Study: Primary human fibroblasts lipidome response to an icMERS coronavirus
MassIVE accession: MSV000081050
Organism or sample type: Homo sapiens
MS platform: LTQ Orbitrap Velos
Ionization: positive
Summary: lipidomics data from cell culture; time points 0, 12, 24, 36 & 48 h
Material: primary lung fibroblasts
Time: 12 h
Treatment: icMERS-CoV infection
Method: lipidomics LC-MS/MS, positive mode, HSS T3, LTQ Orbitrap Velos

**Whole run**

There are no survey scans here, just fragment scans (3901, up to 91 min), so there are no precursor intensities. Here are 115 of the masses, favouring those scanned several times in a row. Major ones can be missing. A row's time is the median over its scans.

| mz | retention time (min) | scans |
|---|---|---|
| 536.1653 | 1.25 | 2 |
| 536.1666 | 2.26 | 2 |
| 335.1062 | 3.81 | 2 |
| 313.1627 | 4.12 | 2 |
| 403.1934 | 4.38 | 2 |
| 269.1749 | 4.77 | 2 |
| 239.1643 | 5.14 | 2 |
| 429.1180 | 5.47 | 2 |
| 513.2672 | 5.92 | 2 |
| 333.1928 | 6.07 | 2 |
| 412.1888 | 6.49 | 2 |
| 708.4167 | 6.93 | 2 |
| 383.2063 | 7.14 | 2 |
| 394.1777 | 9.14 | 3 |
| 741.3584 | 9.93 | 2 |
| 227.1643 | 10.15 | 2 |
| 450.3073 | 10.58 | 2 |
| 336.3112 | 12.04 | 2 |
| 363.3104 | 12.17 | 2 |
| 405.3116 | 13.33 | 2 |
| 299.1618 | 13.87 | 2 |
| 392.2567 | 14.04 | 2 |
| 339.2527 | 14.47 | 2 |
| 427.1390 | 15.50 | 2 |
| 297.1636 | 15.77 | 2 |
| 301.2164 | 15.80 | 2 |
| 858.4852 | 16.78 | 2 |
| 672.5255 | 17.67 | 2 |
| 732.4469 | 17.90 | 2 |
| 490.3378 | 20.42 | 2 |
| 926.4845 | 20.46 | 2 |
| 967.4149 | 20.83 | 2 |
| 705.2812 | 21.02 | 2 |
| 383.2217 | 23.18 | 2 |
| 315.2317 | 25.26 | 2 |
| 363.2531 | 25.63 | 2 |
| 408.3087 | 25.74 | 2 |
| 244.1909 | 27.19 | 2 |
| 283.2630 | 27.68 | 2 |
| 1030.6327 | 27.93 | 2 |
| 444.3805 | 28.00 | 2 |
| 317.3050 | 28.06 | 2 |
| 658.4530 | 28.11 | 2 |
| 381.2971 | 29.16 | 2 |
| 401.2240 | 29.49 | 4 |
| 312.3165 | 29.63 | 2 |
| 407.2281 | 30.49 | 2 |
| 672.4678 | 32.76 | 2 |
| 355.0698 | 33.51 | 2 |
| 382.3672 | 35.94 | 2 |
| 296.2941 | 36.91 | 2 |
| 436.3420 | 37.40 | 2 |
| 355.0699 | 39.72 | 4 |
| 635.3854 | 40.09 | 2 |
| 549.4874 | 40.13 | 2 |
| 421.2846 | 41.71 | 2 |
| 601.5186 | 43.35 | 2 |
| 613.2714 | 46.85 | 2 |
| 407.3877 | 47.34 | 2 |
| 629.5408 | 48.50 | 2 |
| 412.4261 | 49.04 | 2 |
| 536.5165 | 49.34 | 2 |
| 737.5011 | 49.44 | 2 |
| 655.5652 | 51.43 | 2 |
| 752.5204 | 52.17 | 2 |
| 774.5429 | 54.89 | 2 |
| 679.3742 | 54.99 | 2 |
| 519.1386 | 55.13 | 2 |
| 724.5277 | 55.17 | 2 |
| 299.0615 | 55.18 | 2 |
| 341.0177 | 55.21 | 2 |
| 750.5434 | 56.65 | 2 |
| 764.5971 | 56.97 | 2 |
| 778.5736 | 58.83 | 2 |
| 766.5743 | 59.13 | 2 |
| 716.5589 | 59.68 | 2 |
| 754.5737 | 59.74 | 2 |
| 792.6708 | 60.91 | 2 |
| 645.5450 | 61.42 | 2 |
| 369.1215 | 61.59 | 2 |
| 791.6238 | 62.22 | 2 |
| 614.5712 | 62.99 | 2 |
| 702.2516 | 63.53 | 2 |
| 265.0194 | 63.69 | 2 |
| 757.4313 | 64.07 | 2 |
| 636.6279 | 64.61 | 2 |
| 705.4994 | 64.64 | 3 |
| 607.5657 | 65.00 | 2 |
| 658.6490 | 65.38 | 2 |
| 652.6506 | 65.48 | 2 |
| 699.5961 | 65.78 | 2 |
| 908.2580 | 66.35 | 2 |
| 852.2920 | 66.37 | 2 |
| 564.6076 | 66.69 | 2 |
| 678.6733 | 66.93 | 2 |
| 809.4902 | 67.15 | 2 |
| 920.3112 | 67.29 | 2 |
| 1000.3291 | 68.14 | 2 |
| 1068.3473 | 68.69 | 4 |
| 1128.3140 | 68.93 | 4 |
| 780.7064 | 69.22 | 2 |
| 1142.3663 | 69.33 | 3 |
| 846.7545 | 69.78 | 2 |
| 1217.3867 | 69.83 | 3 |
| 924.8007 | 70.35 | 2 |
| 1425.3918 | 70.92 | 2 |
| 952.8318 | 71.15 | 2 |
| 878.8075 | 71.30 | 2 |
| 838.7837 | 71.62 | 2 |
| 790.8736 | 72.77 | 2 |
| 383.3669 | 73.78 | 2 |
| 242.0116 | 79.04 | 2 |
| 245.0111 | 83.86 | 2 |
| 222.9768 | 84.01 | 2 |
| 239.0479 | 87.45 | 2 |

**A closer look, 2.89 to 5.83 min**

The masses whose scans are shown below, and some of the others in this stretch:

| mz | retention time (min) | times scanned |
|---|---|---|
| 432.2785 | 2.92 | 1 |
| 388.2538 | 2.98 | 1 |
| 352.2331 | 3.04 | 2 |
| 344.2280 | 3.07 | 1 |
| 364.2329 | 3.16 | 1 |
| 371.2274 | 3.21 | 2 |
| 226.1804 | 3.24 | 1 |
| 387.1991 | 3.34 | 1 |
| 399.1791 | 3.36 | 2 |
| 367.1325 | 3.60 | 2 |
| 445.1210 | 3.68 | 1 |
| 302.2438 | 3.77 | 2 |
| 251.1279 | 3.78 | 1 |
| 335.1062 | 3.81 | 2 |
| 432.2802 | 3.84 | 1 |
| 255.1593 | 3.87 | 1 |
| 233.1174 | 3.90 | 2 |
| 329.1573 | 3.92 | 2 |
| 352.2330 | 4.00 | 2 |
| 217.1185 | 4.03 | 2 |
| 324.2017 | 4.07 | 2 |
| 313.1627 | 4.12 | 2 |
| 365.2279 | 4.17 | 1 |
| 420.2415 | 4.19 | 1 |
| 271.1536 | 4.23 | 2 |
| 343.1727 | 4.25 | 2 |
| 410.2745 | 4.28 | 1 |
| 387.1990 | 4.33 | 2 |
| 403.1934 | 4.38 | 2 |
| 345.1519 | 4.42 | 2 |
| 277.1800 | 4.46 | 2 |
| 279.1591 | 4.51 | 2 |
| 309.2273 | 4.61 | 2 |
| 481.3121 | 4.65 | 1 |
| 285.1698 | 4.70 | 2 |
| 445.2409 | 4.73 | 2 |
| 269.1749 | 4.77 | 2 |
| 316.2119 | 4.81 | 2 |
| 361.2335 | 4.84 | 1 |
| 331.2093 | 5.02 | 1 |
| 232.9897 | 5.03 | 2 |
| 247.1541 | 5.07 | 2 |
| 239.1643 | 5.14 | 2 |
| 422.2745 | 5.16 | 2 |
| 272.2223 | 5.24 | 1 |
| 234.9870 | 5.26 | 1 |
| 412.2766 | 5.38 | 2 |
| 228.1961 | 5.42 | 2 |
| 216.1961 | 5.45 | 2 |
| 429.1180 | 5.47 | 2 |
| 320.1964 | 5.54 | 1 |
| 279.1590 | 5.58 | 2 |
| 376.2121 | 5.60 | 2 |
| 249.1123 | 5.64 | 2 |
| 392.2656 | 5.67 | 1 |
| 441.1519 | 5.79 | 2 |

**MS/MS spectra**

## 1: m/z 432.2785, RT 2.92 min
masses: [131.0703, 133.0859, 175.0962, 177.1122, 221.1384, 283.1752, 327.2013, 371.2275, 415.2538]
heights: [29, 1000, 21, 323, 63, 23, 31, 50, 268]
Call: [M+NH4]+ of C18H38O10: Nonaethylene glycol, OCCOCCOCCOCCOCCOCCOCCOCCOCCO, or an isomer much like it. Likely class: Organooxygen compounds.
Peak assignments:
133.0859 C6H13O3+
177.1122 C8H17O4+
221.1384 C10H21O5+
371.2275 C16H35O9+ (C2H7NO lost)
415.2538 C18H39O10+ (NH3 lost)
Ranked candidates for C18H38O10 [M+NH4]+:
Nonaethylene glycol, OCCOCCOCCOCCOCCOCCOCCOCCOCCO: 46%
none of these: 54%

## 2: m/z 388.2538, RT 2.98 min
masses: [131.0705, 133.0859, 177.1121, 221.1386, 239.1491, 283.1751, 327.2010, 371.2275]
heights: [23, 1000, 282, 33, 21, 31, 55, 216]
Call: Best structure, with high confidence: Octaethylene glycol, OCCOCCOCCOCCOCCOCCOCCOCCO (C16H34O9, [M+NH4]+). Likely class: Organooxygen compounds.
Peak assignments:
133.0859 C6H13O3+ from *CCOCCOCCO
177.1121 C8H17O4+ from *CCOCCOCCOCCO
327.2010 C14H31O8+ from *OCCOCCOCCOCCOCCOCCOCCO
371.2275 C16H35O9+ (NH3 lost)
Ranked candidates for C16H34O9 [M+NH4]+:
Octaethylene glycol, OCCOCCOCCOCCOCCOCCOCCOCCO: 92%
none of these: 8%

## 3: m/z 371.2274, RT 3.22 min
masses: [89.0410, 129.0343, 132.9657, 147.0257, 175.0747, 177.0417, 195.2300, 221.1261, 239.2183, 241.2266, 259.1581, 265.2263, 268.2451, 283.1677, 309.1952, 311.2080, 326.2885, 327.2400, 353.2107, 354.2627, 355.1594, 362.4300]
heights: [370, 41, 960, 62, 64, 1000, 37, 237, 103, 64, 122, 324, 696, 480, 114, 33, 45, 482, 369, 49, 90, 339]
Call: The ion is C16H35O9+. This scan alone may not settle the call. Some main peaks are unassigned, so the spectrum may be mixed.

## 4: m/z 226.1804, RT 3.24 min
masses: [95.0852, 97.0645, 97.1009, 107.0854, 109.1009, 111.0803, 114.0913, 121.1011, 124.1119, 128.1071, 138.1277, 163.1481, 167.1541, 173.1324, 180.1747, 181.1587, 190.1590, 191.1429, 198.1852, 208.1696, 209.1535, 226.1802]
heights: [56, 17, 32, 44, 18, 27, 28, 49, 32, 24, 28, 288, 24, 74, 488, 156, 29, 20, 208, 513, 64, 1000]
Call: The ion is C13H24NO2+.
Peak assignments:
95.0852 C7H11+
97.1009 C7H13+
107.0854 C8H11+
111.0803 C7H11O+
114.0913 C6H12NO+
121.1011 C9H13+
124.1119 C8H14N+
128.1071 C7H14NO+ (C6H10O lost)
138.1277 C9H16N+ (C4H8O2 lost)
163.1481 C12H19+ (CH5NO2 lost)
173.1324 C13H17+ (2 H2O + NH3 lost)
180.1747 C12H22N+ (CH2O2 lost)
181.1587 C12H21O+ (CH3NO lost)
190.1590 C13H20N+ (2 H2O lost)
198.1852 C12H24NO+ (CO lost)
208.1696 C13H22NO+ (H2O lost)
209.1535 C13H21O2+ (NH3 lost)
226.1802 C13H24NO2+ precursor

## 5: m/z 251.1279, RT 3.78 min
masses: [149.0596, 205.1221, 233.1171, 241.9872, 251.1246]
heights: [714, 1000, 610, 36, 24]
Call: Likely formula C14H18O4 ([M+H]+, ion C14H19O4+).
Peak assignments:
149.0596 C9H9O2+
205.1221 C13H17O2+ (CH2O2 lost)
233.1171 C14H17O3+ (H2O lost)
Ranked candidates for C14H18O4 [M+H]+:
5-(4-ethoxyphenyl)-3-methyl-5-oxopentanoic acid, CCOc1ccc(C(=O)CC(C)CC(=O)O)cc1: 22%
6-(4-ethoxyphenyl)-6-oxohexanoic acid, CCOc1ccc(C(=O)CCCCC(=O)O)cc1: 17%
none of these: 61%

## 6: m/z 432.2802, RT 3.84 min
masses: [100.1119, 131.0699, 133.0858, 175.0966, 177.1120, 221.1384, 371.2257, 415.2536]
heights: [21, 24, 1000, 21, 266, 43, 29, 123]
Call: [M+NH4]+ of C18H38O10: Nonaethylene glycol, OCCOCCOCCOCCOCCOCCOCCOCCOCCO, or an isomer much like it. Likely class: Organooxygen compounds.
Peak assignments:
133.0858 C6H13O3+
177.1120 C8H17O4+
221.1384 C10H21O5+
415.2536 C18H39O10+ (NH3 lost)
Ranked candidates for C18H38O10 [M+NH4]+:
Nonaethylene glycol, OCCOCCOCCOCCOCCOCCOCCOCCOCCO: 50%
none of these: 50%

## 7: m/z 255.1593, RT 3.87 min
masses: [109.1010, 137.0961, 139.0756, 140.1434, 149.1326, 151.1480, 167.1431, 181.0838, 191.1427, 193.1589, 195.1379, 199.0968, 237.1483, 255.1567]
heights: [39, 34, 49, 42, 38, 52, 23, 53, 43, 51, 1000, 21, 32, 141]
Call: The ion is C14H23O4+.
Peak assignments:
139.0756 C8H11O2+
151.1480 C11H19+
191.1427 C13H19O+ (CH2O2 + H2O lost)
193.1589 C13H21O+ (CH2O3 lost)
195.1379 C12H19O2+ (C2H4O2 lost)
255.1567 C14H23O4+ precursor

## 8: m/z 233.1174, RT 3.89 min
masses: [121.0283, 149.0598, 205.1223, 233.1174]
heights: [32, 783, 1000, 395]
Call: The ion is C14H17O3+. Likely class: Organooxygen compounds.
Peak assignments:
149.0598 C9H9O2+ (C5H8O lost)
205.1223 C13H17O2+ (CO lost)
233.1174 C14H17O3+ precursor

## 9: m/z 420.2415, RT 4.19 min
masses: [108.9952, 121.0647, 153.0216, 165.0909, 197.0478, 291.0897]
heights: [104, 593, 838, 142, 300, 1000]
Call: [M+NH4]+ of C20H34O6S; a weak lead is entsufon, CC(C)(C)CC(C)(C)c1ccc(OCCOCCOCCS(=O)(=O)O)cc1 or something close to it. Likely class: Benzene and substituted derivatives.
Peak assignments:
108.9952 C2H5O3S+
121.0647 C8H9O+
153.0216 C4H9O4S+
165.0909 C10H13O2+
197.0478 C6H13O5S+
291.0897 C12H19O6S+
Ranked candidates for C20H34O6S [M+NH4]+:
entsufon, CC(C)(C)CC(C)(C)c1ccc(OCCOCCOCCS(=O)(=O)O)cc1: 49%
none of these: 51%

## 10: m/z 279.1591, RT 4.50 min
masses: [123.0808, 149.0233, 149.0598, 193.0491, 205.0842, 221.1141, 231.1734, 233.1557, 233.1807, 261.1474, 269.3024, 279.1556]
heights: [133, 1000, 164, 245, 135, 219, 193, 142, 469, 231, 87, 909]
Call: [M+H]+ of C16H22O4; a weak lead is Dibutyl phthalate, CCCCOC(=O)c1ccccc1C(=O)OCCCC or something close to it. Likely class: Benzene and substituted derivatives.
Peak assignments:
123.0808 C8H11O+
149.0233 C8H5O3+
149.0598 C9H9O2+
193.0491 C10H9O4+ (C6H14 lost)
261.1474 C16H21O3+ (H2O lost)

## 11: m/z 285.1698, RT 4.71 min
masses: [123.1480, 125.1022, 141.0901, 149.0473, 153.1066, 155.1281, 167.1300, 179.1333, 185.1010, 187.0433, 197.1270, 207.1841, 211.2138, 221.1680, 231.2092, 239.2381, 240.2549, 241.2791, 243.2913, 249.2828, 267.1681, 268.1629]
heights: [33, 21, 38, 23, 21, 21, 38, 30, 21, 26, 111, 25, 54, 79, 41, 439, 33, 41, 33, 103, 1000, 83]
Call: Ion formula probably C15H25O5+. This scan alone may not settle the call. Some main peaks are unassigned, so the spectrum may be mixed.

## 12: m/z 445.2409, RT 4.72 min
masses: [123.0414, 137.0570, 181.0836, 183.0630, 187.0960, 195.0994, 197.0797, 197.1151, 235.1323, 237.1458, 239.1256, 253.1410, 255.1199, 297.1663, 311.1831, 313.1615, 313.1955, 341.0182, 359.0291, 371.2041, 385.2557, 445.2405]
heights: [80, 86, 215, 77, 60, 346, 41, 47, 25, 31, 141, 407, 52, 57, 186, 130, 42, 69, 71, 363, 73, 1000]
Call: Ion formula probably C20H38NaO9+.
Peak assignments:
123.0414 C5H8NaO2+
137.0570 C6H10NaO2+
181.0836 C8H14NaO3+
183.0630 C7H12NaO4+
187.0960 C9H15O4+
195.0994 C9H16NaO3+
197.1151 C9H18NaO3+
235.1323 C14H19O3+
237.1458 C12H22NaO3+
239.1256 C11H20NaO4+
253.1410 C12H22NaO4+
255.1199 C11H20NaO5+
297.1663 C14H26NaO5+
311.1831 C15H28NaO5+
313.1615 C14H26NaO6+
371.2041 C17H32NaO7+ (C3H6O2 lost)
445.2405 C20H38NaO9+ precursor

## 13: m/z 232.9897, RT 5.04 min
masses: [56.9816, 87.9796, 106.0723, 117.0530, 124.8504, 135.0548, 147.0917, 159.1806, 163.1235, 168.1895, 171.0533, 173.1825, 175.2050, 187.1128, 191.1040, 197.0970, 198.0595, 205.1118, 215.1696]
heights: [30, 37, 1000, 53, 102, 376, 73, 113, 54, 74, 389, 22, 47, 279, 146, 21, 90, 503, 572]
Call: Unknown.

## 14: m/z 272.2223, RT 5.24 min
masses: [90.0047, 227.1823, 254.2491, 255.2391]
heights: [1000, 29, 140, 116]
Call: Ion formula probably C15H30NO3+. Some main peaks are unassigned, so the spectrum may be mixed.

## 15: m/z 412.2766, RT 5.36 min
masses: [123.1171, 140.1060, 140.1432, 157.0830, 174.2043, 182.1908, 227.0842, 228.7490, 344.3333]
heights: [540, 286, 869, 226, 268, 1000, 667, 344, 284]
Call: Small ions: 140.1432 C9H18N+, 123.1171 C9H15+.

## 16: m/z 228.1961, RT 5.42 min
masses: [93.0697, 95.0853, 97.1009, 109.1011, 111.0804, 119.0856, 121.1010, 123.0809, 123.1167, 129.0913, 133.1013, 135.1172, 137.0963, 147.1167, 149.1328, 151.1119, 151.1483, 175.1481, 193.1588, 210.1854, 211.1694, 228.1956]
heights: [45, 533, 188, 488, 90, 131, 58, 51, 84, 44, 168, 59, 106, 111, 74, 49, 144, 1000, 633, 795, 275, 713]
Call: The ion is C13H26NO2+. Likely class: Fatty Acyls.
Peak assignments:
93.0697 C7H9+
95.0853 C7H11+
97.1009 C7H13+
109.1011 C8H13+
111.0804 C7H11O+
119.0856 C9H11+
121.1010 C9H13+
123.0809 C8H11O+
123.1167 C9H15+
129.0913 C7H13O2+ (C6H13N lost)
133.1013 C10H13+
135.1172 C10H15+
147.1167 C11H15+
149.1328 C11H17+
151.1119 C10H15O+
151.1483 C11H19+ (C2H7NO2 lost)
175.1481 C13H19+ (2 H2O + NH3 lost)
193.1588 C13H21O+ (H2O + NH3 lost)
210.1854 C13H24NO+ (H2O lost)
211.1694 C13H23O2+ (NH3 lost)
228.1956 C13H26NO2+ precursor

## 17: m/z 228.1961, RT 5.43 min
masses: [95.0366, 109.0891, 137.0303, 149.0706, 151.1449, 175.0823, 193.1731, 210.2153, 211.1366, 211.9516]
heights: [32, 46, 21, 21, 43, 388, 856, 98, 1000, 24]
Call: The ion is C13H26NO2+. This scan alone may not settle the call. Some main peaks are unassigned, so the spectrum may be mixed.

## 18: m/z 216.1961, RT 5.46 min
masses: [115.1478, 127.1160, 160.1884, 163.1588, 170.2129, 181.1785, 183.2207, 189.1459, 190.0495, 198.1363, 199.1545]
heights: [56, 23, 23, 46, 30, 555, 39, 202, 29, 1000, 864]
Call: The ion is C12H26NO2+. This scan alone may not settle the call. Some main peaks are unassigned, so the spectrum may be mixed.

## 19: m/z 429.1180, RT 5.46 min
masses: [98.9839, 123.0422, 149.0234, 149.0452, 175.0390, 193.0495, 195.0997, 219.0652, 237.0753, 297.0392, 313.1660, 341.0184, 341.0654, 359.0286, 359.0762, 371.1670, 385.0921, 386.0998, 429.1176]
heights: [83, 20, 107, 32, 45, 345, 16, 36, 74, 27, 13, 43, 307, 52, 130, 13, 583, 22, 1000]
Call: Likely formula C22H20O9 ([M+H]+, ion C22H21O9+). Likely class: Carboxylic acids and derivatives.
Peak assignments:
149.0234 C8H5O3+
149.0452 C5H9O5+
175.0390 C10H7O3+
193.0495 C10H9O4+
219.0652 C12H11O4+
237.0753 C12H13O5+
297.0392 C16H9O6+
341.0654 C18H13O7+ (C4H8O2 lost)
359.0762 C18H15O8+ (C4H6O lost)
385.0921 C20H17O8+ (C2H4O lost)
429.1176 C22H21O9+ precursor
Ranked candidates for C22H20O9 [M+H]+:
O=C1OCCOCCOC(=O)c2cccc(c2)C(=O)OCCOC(=O)c2cccc1c2: 27%
O=C1OCCOCCOC(=O)c2ccc(cc2)C(=O)OCCOC(=O)c2ccc1cc2: 27%
none of these: 46%

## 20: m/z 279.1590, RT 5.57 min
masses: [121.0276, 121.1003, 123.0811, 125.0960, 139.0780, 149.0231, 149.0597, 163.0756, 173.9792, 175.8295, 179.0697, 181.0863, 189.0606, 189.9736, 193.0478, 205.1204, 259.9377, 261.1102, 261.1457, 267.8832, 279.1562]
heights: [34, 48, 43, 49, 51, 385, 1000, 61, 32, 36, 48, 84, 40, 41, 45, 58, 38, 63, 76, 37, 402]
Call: Likely formula C16H22O4 ([M+H]+, ion C16H23O4+).
Peak assignments:
121.1003 C9H13+
123.0811 C8H11O+
125.0960 C8H13O+
149.0231 C8H5O3+
149.0597 C9H9O2+
163.0756 C10H11O2+
179.0697 C10H11O3+
181.0863 C10H13O3+ (C6H10O lost)
279.1562 C16H23O4+ precursor
Ranked candidates for C16H22O4 [M+H]+:
Dibutyl phthalate, CCCCOC(=O)c1ccccc1C(=O)OCCCC: 39%
none of these: 61%

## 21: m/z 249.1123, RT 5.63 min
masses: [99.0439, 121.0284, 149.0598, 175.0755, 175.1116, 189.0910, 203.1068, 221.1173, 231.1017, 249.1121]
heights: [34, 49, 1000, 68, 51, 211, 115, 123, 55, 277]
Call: The ion is C14H17O4+.
Peak assignments:
121.0284 C7H5O2+
149.0598 C9H9O2+
175.0755 C11H11O2+ (C3H6O2 lost)
175.1116 C12H15O+ (C2H2O3 lost)
189.0910 C12H13O2+ (C2H4O2 lost)
203.1068 C13H15O2+ (CH2O2 lost)
221.1173 C13H17O3+ (CO lost)
231.1017 C14H15O3+ (H2O lost)
249.1121 C14H17O4+ precursor

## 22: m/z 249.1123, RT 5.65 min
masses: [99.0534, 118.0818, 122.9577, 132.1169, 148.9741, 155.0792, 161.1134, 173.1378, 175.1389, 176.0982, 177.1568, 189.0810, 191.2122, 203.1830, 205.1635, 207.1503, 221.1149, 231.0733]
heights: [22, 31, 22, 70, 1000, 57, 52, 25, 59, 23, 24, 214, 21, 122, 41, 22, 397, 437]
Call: The ion is C14H17O4+. This scan alone may not settle the call. Some main peaks are unassigned, so the spectrum may be mixed.

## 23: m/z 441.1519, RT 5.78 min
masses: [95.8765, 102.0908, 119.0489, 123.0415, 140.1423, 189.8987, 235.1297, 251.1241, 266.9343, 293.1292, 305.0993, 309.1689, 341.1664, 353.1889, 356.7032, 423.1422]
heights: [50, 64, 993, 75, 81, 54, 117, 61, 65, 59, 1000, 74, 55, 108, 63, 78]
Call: Likely formula C22H26O8 ([M+Na]+, ion C22H26NaO8+).
Peak assignments:
119.0489 C8H7O+
123.0415 C5H8NaO2+
235.1297 C12H20NaO3+
305.0993 C14H18NaO6+
423.1422 C22H24NaO7+ (H2O lost)
Ranked candidates for C22H26O8 [M+Na]+:
Cc1ccc(C(=O)OCC(O)C(O)C(O)C(O)COC(=O)c2ccc(C)cc2)cc1 (in silico): 13%
none of these: 87%

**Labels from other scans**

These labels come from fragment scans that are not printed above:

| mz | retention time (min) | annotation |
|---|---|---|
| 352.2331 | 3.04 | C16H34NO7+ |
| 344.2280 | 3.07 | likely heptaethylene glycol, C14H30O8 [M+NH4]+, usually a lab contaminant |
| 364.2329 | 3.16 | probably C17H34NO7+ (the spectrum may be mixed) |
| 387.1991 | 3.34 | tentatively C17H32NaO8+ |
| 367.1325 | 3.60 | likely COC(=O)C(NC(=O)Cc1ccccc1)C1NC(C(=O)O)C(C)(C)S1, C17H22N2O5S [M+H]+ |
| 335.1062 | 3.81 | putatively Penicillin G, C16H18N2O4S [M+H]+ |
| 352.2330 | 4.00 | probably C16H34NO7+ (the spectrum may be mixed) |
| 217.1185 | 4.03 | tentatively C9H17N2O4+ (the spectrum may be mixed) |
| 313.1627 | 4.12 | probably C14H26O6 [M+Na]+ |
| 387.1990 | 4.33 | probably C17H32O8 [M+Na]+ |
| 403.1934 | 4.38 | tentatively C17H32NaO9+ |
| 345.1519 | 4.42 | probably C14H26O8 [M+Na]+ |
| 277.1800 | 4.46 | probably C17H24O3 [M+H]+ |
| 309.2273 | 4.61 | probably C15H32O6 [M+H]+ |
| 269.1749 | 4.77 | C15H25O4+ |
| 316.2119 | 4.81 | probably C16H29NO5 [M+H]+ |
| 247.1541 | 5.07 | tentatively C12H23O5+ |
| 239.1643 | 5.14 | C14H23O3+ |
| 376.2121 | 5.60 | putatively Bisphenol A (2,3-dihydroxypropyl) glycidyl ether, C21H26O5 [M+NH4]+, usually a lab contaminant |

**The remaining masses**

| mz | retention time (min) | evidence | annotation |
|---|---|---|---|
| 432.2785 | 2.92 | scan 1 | Nonaethylene glycol or an isomer, C18H38O10 [M+NH4]+, usually a lab contaminant |
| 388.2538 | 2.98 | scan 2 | Octaethylene glycol, C16H34O9 [M+NH4]+, usually a lab contaminant |
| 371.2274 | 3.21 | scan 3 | probably C16H35O9+ (the spectrum may be mixed) |
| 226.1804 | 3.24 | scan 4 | C13H24NO2+ |
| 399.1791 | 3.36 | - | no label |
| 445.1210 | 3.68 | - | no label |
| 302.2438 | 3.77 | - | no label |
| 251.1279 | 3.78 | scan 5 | probably C14H18O4 [M+H]+ |
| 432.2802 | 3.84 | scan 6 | Nonaethylene glycol or an isomer, C18H38O10 [M+NH4]+, usually a lab contaminant |
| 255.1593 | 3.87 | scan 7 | C14H23O4+ |
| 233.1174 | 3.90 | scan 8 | C14H17O3+ |
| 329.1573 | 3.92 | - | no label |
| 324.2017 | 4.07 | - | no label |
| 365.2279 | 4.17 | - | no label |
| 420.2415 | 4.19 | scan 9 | tentatively entsufon or an isomer, C20H34O6S [M+NH4]+, usually a lab contaminant |
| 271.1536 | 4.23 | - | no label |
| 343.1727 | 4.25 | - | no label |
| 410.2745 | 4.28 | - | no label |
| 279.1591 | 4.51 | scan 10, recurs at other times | tentatively Dibutyl phthalate or an isomer, C16H22O4 [M+H]+, usually a lab contaminant (perhaps background, or a peak's tail) |
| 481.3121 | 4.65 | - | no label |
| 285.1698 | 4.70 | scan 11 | tentatively C15H25O5+ (the spectrum may be mixed) |
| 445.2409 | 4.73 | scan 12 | tentatively C20H38NaO9+ |
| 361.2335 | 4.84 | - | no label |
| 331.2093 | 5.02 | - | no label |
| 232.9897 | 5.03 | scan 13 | no label |
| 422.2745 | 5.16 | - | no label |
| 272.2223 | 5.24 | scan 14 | tentatively C15H30NO3+ (the spectrum may be mixed) |
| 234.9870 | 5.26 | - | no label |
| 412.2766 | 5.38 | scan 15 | no label |
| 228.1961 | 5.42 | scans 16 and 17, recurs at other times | C13H26NO2+ (perhaps background, or a peak's tail) |
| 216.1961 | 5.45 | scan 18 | probably C12H26NO2+ (the spectrum may be mixed) |
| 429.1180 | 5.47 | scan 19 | probably C22H20O9 [M+H]+ |
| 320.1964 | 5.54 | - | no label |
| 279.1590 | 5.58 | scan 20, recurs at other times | probably C16H22O4 [M+H]+ (perhaps background, or a peak's tail) |
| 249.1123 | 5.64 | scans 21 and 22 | C14H17O4+ |
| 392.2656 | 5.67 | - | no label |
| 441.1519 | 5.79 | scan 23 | probably C22H26O8 [M+Na]+ |